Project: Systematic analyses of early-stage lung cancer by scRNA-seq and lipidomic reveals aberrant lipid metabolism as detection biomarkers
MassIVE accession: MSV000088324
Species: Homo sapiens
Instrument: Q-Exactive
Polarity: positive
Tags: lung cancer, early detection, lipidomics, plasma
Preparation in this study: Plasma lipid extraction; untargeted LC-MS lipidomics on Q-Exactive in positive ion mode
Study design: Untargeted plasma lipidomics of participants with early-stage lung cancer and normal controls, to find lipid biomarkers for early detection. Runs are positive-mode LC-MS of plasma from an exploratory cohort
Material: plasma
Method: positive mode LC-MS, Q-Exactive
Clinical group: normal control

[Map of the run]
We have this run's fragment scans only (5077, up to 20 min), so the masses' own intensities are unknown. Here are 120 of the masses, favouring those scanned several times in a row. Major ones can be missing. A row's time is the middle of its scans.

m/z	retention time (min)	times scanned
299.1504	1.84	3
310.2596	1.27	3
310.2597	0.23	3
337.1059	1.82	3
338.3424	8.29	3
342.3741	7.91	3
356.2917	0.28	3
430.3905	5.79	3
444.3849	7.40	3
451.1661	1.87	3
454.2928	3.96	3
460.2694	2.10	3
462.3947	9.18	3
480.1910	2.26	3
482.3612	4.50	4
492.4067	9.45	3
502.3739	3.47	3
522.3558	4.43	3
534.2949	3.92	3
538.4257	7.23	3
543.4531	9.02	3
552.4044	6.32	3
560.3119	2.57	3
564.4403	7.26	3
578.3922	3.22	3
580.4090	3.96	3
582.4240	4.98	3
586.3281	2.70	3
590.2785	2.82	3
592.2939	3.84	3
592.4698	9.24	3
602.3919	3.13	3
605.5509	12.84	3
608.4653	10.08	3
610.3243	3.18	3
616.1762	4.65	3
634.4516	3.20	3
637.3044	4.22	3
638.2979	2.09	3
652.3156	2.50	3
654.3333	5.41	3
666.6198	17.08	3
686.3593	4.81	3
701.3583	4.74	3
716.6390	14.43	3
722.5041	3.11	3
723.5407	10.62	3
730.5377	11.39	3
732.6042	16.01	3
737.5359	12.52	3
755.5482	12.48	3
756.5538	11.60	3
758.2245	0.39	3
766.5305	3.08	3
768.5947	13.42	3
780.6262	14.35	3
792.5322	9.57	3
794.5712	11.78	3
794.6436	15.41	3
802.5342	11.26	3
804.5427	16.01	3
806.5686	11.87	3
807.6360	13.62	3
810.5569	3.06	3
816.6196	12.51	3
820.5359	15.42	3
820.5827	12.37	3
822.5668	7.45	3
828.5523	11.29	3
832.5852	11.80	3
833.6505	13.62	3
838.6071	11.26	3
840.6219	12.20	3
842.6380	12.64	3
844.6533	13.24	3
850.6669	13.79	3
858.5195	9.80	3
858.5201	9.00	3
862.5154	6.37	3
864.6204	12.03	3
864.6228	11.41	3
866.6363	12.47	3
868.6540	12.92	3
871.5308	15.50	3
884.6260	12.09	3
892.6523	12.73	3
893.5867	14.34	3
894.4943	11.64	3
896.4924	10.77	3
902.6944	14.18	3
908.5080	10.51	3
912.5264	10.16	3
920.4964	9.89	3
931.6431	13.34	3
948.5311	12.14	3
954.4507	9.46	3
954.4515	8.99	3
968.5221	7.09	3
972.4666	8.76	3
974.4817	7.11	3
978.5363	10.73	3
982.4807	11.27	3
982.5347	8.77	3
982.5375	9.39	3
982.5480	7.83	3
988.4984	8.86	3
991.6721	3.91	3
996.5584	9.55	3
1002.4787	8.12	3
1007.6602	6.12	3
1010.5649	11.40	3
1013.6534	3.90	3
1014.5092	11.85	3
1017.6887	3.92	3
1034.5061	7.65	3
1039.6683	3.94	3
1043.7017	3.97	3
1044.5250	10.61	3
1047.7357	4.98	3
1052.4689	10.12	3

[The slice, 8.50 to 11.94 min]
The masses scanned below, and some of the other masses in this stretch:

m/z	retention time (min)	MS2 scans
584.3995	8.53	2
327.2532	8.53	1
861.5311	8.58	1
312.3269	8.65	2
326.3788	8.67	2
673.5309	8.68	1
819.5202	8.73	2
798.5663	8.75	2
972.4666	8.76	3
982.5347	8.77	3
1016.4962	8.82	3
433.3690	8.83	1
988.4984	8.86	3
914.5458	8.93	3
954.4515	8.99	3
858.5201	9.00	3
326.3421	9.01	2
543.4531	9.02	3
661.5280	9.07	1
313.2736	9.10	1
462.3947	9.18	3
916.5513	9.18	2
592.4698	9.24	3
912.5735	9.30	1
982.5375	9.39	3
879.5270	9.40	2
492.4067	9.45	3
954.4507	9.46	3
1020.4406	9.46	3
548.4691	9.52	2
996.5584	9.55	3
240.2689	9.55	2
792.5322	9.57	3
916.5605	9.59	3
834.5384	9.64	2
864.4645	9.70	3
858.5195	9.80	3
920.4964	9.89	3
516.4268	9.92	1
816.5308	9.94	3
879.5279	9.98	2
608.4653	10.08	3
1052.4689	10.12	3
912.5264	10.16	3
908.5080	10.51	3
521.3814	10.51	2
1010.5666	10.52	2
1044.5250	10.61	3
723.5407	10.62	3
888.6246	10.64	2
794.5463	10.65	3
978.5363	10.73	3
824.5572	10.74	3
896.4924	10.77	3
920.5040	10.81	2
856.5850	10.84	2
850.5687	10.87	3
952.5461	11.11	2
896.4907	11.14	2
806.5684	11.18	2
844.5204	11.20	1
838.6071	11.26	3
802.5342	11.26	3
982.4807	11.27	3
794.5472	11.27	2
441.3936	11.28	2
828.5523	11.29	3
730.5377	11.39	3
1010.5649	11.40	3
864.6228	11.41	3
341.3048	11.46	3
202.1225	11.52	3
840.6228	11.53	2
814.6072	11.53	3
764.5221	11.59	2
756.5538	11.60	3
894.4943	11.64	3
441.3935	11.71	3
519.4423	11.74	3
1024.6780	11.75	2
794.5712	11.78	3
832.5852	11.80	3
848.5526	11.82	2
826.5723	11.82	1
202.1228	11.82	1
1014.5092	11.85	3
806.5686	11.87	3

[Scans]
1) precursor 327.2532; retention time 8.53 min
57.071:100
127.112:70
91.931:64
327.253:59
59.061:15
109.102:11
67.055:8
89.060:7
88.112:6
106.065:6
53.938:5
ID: Ion formula C19H35O4+; adduct and structure open. May be an in-source fragment. (p = 0.94).
Annotated peaks: 327.253 = C19H35O4+ precursor | 127.112 = C8H15O+ | 109.102 = C8H13+ | 67.055 = C5H7+ | 57.071 = C4H9+

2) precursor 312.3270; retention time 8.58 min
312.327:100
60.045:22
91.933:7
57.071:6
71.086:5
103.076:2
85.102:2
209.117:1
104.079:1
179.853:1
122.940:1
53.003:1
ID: Likely formula C20H41NO ([M+H]+, ion C20H42NO+). (p = 0.98).
Chance of each structure for C20H41NO [M+H]+: N-octadecylacetamide, CCCCCCCCCCCCCCCCCCNC(C)=O, p=0.56 | not listed, p=0.44
Annotated peaks: 312.327 = C20H42NO+ precursor | 85.102 = C6H13+ | 71.086 = C5H11+ | 60.045 = C2H6NO+ | 57.071 = C4H9+

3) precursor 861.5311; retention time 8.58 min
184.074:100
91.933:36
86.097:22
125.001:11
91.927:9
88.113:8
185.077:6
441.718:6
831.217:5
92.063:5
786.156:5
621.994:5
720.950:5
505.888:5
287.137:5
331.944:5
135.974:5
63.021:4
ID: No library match. No formula scored well. By mass alone: 88.113 C5H14N+, 86.097 C5H12N+.

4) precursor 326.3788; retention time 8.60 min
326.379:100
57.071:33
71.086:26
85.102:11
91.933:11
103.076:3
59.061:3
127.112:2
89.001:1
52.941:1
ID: Ion formula C22H48N+; adduct and structure open. (p = 0.95). Likely class: Organonitrogen compounds.
Annotated peaks: 326.379 = C22H48N+ precursor | 85.102 = C6H13+ | 71.086 = C5H11+ | 57.071 = C4H9+

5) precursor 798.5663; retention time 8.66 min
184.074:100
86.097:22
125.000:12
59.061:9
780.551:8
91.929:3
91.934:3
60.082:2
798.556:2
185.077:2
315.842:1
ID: Lipid PC 36:4;O (C44H80NO9P, [M+H]+); chains and positions are not fixed. (p = 0.95).
Annotated peaks: 125.000 = C2H6O4P+ | 86.097 = C5H12N+

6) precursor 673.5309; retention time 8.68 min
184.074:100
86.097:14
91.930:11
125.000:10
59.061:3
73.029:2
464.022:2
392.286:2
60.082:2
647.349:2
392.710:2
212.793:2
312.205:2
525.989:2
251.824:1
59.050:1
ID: SM 32:2;O2, C37H73N2O6P, [M+H]+; sphingomyelin by its class-specific fragments.
Annotated peaks: 125.000 = C2H6O4P+ | 86.097 = C5H12N+

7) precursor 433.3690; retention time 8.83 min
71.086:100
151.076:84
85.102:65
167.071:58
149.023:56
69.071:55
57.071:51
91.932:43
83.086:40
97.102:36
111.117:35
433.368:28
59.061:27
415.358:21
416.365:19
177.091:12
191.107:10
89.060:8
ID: Ion formula C28H49O3+; adduct and structure open. (p = 0.99). Likely class: Prenol lipids.
Chance of each structure for C28H48O3 [M+H]+: beta-Tocopheryl quinone, CC1=CC(=O)C(C)=C(CCC(C)(O)CCCC(C)CCCC(C)CCCC(C)C)C1=O, p=0.12 | CC1=C(C)C2(O)OC(C)(CCCC(C)CCCC(C)CCCC(C)C)CCC2=CC1=O, p=0.12 | gamma-tocopherylquinone, CC1=C(C)C(=O)C(CCC(C)(O)CCCC(C)CCCC(C)CCCC(C)C)=CC1=O, p=0.06 | not listed, p=0.70
Annotated peaks: 433.368 = C28H49O3+ precursor | 416.365 = C28H48O2+• | 415.358 = C28H47O2+ (loss of H2O) | 191.107 = C12H15O2+ | 177.091 = C11H13O2+ | 167.071 = C9H11O3+ | 151.076 = C9H11O2+ | 111.117 = C8H15+ | 97.102 = C7H13+ | 85.102 = C6H13+ | 83.086 = C6H11+ | 71.086 = C5H11+ | 69.071 = C5H9+ | 57.071 = C4H9+

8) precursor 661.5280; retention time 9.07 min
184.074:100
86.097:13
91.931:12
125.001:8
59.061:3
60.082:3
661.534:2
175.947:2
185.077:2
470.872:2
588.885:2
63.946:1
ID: [M+H]+ of SM 31:1;O2, C36H73N2O6P (rule-based lipid annotation). Only the total of carbons and double bonds is known.
Annotated peaks: 661.534 = C36H74N2O6P+ precursor | 125.001 = C2H6O4P+ | 86.097 = C5H12N+

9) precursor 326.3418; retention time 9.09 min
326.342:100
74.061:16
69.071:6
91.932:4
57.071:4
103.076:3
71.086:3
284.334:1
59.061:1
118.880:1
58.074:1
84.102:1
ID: Likely formula C21H43NO ([M+H]+, ion C21H44NO+). (p = 0.93).
Chance of each structure for C21H43NO [M+H]+: N-methyl-N-octadecylacetamide, CCCCCCCCCCCCCCCCCCN(C)C(C)=O, p=0.48 | not listed, p=0.52
Annotated peaks: 326.342 = C21H44NO+ precursor | 284.334 = C19H42N+ (loss of C2H2O) | 74.061 = C3H8NO+ | 71.086 = C5H11+ | 69.071 = C5H9+ | 57.071 = C4H9+

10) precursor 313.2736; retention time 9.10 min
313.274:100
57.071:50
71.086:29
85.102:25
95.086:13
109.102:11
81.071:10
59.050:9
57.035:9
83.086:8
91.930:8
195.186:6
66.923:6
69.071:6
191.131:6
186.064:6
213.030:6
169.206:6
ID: Ion formula C19H37O3+; adduct and structure open. (p = 1.00). Likely class: Glycerolipids. May be an in-source fragment.
Annotated peaks: 313.274 = C19H37O3+ precursor | 109.102 = C8H13+ | 95.086 = C7H11+ | 85.102 = C6H13+ | 83.086 = C6H11+ | 81.071 = C6H9+ | 71.086 = C5H11+ | 69.071 = C5H9+ | 59.050 = C3H7O+ | 57.071 = C4H9+ | 57.035 = C3H5O+

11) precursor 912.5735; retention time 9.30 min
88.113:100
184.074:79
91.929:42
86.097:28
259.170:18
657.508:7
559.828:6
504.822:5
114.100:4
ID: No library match. No formula scored well. By mass alone: 88.113 C5H14N+, 86.097 C5H12N+.

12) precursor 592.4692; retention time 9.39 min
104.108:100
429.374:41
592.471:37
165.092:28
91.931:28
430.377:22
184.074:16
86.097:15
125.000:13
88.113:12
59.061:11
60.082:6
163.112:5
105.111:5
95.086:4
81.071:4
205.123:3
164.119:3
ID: Lipid LPC O-24:1 (C32H66NO6P, [M+H]+); chains and positions are not fixed. (p = 0.92).
Annotated peaks: 592.471 = C32H67NO6P+ precursor | 429.374 = C29H49O2+ | 165.092 = C10H13O2+ | 163.112 = C11H15O+ | 125.000 = C2H6O4P+ | 104.108 = C5H14NO+ | 95.086 = C7H11+ | 88.113 = C5H14N+ | 86.097 = C5H12N+ | 81.071 = C6H9+ | 60.082 = C3H10N+

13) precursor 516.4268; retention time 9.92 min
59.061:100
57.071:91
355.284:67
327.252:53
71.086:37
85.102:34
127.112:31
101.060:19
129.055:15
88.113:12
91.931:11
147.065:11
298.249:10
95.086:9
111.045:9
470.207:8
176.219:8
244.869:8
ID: Ion formula C29H58NO6+; adduct and structure open. (p = 0.99).
Annotated peaks: 355.284 = C21H39O4+ | 147.065 = C6H11O4+ | 129.055 = C6H9O3+ | 127.112 = C8H15O+ | 111.045 = C6H7O2+ | 101.060 = C5H9O2+ | 95.086 = C7H11+ | 85.102 = C6H13+ | 71.086 = C5H11+ | 57.071 = C4H9+

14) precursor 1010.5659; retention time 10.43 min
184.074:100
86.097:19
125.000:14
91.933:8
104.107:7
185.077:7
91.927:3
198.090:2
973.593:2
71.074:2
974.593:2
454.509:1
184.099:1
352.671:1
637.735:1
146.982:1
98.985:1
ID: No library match. No formula scored well. By mass alone: 104.107 C5H14NO+, 86.097 C5H12N+.

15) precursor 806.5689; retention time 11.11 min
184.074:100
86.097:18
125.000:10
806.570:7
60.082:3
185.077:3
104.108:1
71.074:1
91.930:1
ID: Fragments are those of a phosphatidylcholine. Mass fits PC 38:6, C46H80NO8P, as [M+H]+. Only the total of carbons and double bonds is known.
Annotated peaks: 806.570 = C46H81NO8P+ precursor | 125.000 = C2H6O4P+ | 86.097 = C5H12N+

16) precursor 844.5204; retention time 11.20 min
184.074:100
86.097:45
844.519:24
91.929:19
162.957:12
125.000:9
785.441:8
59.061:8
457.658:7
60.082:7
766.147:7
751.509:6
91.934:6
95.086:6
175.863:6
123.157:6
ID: Elutes with scan 15, and the two masses fit one molecule, C46H80NO8P, as [M+H]+ there and [M+K]+ here. Going by this scan only: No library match. No formula scored well. By mass alone: 95.086 C7H11+, 86.097 C5H12N+, 60.082 C3H10N+, 59.061 C2H7N2+.

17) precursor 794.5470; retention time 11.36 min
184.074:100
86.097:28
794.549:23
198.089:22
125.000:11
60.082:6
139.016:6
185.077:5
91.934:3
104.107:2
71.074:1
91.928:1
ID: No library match. No formula scored well. By mass alone: 86.097 C5H12N+, 60.082 C3H10N+.

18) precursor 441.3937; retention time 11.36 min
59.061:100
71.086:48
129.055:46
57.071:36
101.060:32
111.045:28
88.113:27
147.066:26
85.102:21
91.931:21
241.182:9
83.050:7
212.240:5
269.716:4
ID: Likely formula C27H52O4 ([M+H]+, ion C27H53O4+). (p = 0.90). Likely class: Fatty Acyls.
Chance of each structure for C27H52O4 [M+H]+: CCCCCCCCCCCCCOC(=O)CCCCC(=O)OCCCCCCCC (in silico), p=0.14 | not listed, p=0.86
Annotated peaks: 241.182 = C14H25O3+ | 147.066 = C6H11O4+ | 129.055 = C6H9O3+ | 111.045 = C6H7O2+ | 101.060 = C5H9O2+ | 85.102 = C6H13+ | 83.050 = C5H7O+ | 71.086 = C5H11+ | 57.071 = C4H9+

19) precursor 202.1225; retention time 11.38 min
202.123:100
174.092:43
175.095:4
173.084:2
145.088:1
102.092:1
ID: Tentatively 6-ethoxy-2,4-dimethylquinoline, CCOc1ccc2nc(C)cc(C)c2c1 (C13H15NO, [M+H]+). (p = 0.67). Likely class: Quinolines and derivatives.
Chance of each structure for C13H15NO [M+H]+: 6-ethoxy-2,4-dimethylquinoline, CCOc1ccc2nc(C)cc(C)c2c1, p=0.67 | not listed, p=0.33
Annotated peaks: 202.123 = C13H16NO+ precursor | 174.092 = C11H12NO+ (loss of C2H4)

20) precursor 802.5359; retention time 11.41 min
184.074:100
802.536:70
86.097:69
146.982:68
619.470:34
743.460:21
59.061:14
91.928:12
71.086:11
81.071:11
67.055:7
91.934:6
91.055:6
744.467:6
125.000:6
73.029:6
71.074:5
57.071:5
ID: Best ion formula, uncertain: C44H78NNaO8P+. (p = 0.87). Likely class: Glycerophospholipids.
Annotated peaks: 802.536 = C44H78NNaO8P+ precursor | 744.467 = C40H68NNaO8P+ (loss of C4H10) | 146.982 = C2H5NaO4P+ | 91.055 = C7H7+ | 86.097 = C5H12N+ | 81.071 = C6H9+ | 73.029 = C3H5O2+ | 71.086 = C5H11+ | 67.055 = C5H7+ | 57.071 = C4H9+

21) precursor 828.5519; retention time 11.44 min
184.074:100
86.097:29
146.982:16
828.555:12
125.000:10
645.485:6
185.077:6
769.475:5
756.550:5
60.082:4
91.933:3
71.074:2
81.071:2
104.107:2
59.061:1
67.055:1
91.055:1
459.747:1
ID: Best ion formula, uncertain: C46H80NNaO8P+. (p = 0.85). Likely class: Glycerophospholipids.
Annotated peaks: 828.555 = C46H80NNaO8P+ precursor | 146.982 = C2H5NaO4P+ | 86.097 = C5H12N+

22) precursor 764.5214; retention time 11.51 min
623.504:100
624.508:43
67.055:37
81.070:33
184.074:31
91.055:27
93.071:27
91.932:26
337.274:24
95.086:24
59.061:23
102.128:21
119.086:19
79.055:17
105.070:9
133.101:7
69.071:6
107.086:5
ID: Ion formula C43H75NO8P+; adduct and structure open. (p = 0.99).
Annotated peaks: 337.274 = C21H37O3+ | 133.101 = C10H13+ | 119.086 = C9H11+ | 107.086 = C8H11+ | 105.070 = C8H9+ | 102.128 = C6H16N+ | 95.086 = C7H11+ | 93.071 = C7H9+ | 91.055 = C7H7+ | 81.070 = C6H9+ | 79.055 = C6H7+ | 69.071 = C5H9+ | 67.055 = C5H7+

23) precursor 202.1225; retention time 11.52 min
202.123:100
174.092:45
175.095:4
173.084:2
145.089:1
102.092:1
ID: Tentatively 6-ethoxy-2,4-dimethylquinoline, CCOc1ccc2nc(C)cc(C)c2c1 (C13H15NO, [M+H]+). (p = 0.67). Likely class: Quinolines and derivatives.
Chance of each structure for C13H15NO [M+H]+: 6-ethoxy-2,4-dimethylquinoline, CCOc1ccc2nc(C)cc(C)c2c1, p=0.67 | not listed, p=0.33
Annotated peaks: 202.123 = C13H16NO+ precursor | 174.092 = C11H12NO+ (loss of C2H4)

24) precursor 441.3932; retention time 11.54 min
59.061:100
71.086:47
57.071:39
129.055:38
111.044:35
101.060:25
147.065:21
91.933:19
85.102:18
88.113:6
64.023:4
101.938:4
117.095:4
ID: Likely formula C27H52O4 ([M+H]+, ion C27H53O4+). (p = 0.90). Likely class: Fatty Acyls.
Chance of each structure for C27H52O4 [M+H]+: CCCCCCCCCCCCCOC(=O)CCCCC(=O)OCCCCCCCC (in silico), p=0.14 | not listed, p=0.86
Annotated peaks: 147.065 = C6H11O4+ | 129.055 = C6H9O3+ | 111.044 = C6H7O2+ | 101.060 = C5H9O2+ | 85.102 = C6H13+ | 71.086 = C5H11+ | 57.071 = C4H9+

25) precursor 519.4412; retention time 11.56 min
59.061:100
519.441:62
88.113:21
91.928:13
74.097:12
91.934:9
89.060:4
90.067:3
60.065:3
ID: Ion formula C31H60NaO4+; adduct and structure open. This ion alone may not settle the call. Some main peaks are unassigned, so the spectrum may be mixed.

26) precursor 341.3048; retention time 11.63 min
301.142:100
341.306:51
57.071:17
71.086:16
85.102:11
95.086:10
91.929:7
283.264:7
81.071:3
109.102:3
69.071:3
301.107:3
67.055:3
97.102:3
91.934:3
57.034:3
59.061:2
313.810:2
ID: Ion formula C21H41O3+; adduct and structure open. Some main peaks are unassigned, so the spectrum may be mixed.

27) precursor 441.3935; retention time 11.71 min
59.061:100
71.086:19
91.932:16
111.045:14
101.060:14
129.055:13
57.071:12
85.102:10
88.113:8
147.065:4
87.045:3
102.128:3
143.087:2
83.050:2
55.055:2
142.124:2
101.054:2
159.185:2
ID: Likely formula C27H52O4 ([M+H]+, ion C27H53O4+). Some main peaks are unassigned, so the spectrum may be mixed.

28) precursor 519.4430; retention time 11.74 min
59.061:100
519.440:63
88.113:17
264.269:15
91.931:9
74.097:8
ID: Best ion formula, uncertain: C31H60NaO4+. This ion alone may not settle the call. Some main peaks are unassigned, so the spectrum may be mixed.

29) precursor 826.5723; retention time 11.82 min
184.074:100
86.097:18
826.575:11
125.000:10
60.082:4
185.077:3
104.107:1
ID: Best ion formula, uncertain: C49H81NO7P+. This ion alone may not settle the call. (p = 0.50).
Annotated peaks: 826.575 = C49H81NO7P+ precursor | 125.000 = C2H6O4P+ | 86.097 = C5H12N+

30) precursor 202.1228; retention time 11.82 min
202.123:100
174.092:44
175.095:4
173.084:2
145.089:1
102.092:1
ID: Tentatively 6-ethoxy-2,4-dimethylquinoline, CCOc1ccc2nc(C)cc(C)c2c1 (C13H15NO, [M+H]+). (p = 0.67). Likely class: Quinolines and derivatives.
Chance of each structure for C13H15NO [M+H]+: 6-ethoxy-2,4-dimethylquinoline, CCOc1ccc2nc(C)cc(C)c2c1, p=0.67 | not listed, p=0.33
Annotated peaks: 202.123 = C13H16NO+ precursor | 174.092 = C11H12NO+ (loss of C2H4)

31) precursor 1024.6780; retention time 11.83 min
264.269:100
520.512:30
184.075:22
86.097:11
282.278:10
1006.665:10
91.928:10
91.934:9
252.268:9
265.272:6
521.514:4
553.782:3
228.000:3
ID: Likely formula C52H97NO18 ([M+H]+, ion C52H98NO18+). (p = 0.92). Likely class: Sphingolipids. A better scan would help confirm this.
Chance of each structure for C52H97NO18 [M+H]+: CCCCCCCCCCCCCC=CC(O)C(COC1OC(CO)C(OC2OC(CO)C(OC3OC(CO)C(O)C(O)C3O)C(O)C2O)C(O)C1O)NC(=O)CCCCCCCCCCCCCCC, p=0.26 | iGb3Cer d18:1/16:0, CCCCCCCCCCCCCC=CC(O)C(COC1OC(CO)C(OC2OC(CO)C(O)C(OC3OC(CO)C(O)C(O)C3O)C2O)C(O)C1O)NC(=O)CCCCCCCCCCCCCCC, p=0.08 | CCCCCCCCCCCCCC=CC(O)C(COC1OC(COC2OC(COC3OC(CO)C(O)C(O)C3O)C(O)C(O)C2O)C(O)C(O)C1O)NC(=O)CCCCCCCCCCCCCCC, p=0.04 | not listed, p=0.62
Annotated peaks: 264.269 = C18H34N+ | 86.097 = C5H12N+

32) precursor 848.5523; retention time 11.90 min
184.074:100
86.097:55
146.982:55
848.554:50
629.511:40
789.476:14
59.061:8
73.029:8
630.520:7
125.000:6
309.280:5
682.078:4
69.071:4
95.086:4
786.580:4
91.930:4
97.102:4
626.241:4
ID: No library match. No formula scored well. By mass alone: 86.097 C5H12N+, 73.029 C3H5O2+, 59.061 C2H7N2+.

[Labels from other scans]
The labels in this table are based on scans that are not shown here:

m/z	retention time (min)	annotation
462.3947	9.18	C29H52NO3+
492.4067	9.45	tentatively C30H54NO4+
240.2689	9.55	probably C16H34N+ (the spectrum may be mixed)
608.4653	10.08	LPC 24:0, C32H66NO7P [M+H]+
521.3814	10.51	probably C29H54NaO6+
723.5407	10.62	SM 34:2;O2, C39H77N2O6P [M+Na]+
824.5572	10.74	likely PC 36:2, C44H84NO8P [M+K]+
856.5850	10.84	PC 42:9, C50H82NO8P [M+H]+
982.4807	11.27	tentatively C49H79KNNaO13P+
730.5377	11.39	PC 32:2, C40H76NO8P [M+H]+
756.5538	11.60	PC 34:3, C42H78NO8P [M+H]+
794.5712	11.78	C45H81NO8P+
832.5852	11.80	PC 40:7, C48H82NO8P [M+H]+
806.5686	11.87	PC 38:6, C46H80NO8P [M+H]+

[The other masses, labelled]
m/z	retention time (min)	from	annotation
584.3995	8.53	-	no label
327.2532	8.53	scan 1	probably C19H35O4+
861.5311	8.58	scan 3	no label
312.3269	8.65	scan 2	probably C20H41NO [M+H]+
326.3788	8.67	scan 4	C22H48N+
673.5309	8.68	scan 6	SM 32:2;O2, C37H73N2O6P [M+H]+
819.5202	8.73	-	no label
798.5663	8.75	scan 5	PC 36:4;O, C44H80NO9P [M+H]+
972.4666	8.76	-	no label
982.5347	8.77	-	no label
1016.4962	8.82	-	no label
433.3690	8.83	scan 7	C28H49O3+
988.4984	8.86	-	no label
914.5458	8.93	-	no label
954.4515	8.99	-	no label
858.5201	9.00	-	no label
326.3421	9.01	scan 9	probably C21H43NO [M+H]+
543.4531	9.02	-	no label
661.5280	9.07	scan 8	SM 31:1;O2, C36H73N2O6P [M+H]+
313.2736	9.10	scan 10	C19H37O3+
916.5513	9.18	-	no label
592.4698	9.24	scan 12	LPC O-24:1, C32H66NO6P [M+H]+
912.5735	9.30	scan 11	no label
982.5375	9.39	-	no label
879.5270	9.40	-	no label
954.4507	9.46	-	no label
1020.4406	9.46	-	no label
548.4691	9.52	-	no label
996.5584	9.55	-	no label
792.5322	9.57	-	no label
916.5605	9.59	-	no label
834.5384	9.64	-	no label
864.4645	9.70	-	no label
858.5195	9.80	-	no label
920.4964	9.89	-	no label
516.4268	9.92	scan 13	C29H58NO6+
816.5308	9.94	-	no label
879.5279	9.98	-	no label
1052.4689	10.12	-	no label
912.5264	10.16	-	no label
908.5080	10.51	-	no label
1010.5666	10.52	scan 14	no label
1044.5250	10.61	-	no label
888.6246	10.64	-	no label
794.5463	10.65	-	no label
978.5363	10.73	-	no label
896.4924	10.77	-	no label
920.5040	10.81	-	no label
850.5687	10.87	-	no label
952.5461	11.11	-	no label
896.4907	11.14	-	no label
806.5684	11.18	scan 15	PC 38:6, C46H80NO8P [M+H]+
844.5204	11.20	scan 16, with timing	probably [M+K]+ of the molecule that gives 806.5684 (PC 38:6)
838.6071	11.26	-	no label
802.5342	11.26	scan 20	tentatively C44H78NNaO8P+
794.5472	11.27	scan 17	no label
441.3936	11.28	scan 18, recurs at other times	probably C27H52O4 [M+H]+ (perhaps background, or a peak's tail)
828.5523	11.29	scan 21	tentatively C46H80NNaO8P+
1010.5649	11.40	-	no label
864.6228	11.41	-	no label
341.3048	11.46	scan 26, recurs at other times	probably C21H41O3+ (the spectrum may be mixed) (perhaps background, or a peak's tail)
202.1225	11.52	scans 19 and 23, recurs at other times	tentatively 6-ethoxy-2,4-dimethylquinoline, C13H15NO [M+H]+ (perhaps background, or a peak's tail)
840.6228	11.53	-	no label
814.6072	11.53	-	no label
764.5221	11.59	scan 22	C43H75NO8P+
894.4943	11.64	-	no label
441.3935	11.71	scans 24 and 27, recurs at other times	probably C27H52O4 [M+H]+ (perhaps background, or a peak's tail)
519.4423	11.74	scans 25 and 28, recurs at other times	probably C31H60NaO4+ (the spectrum may be mixed) (perhaps background, or a peak's tail)
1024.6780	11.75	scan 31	probably C52H97NO18 [M+H]+
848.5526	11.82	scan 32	no label
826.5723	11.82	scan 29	tentatively C49H81NO7P+
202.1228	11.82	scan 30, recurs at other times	tentatively 6-ethoxy-2,4-dimethylquinoline, C13H15NO [M+H]+ (perhaps background, or a peak's tail)
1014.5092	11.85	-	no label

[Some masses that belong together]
- At 11.18 min, 2 masses probably come from one molecule, PC 38:6 (C46H80NO8P): 806.5684 [M+H]+ and 844.5204 [M+K]+.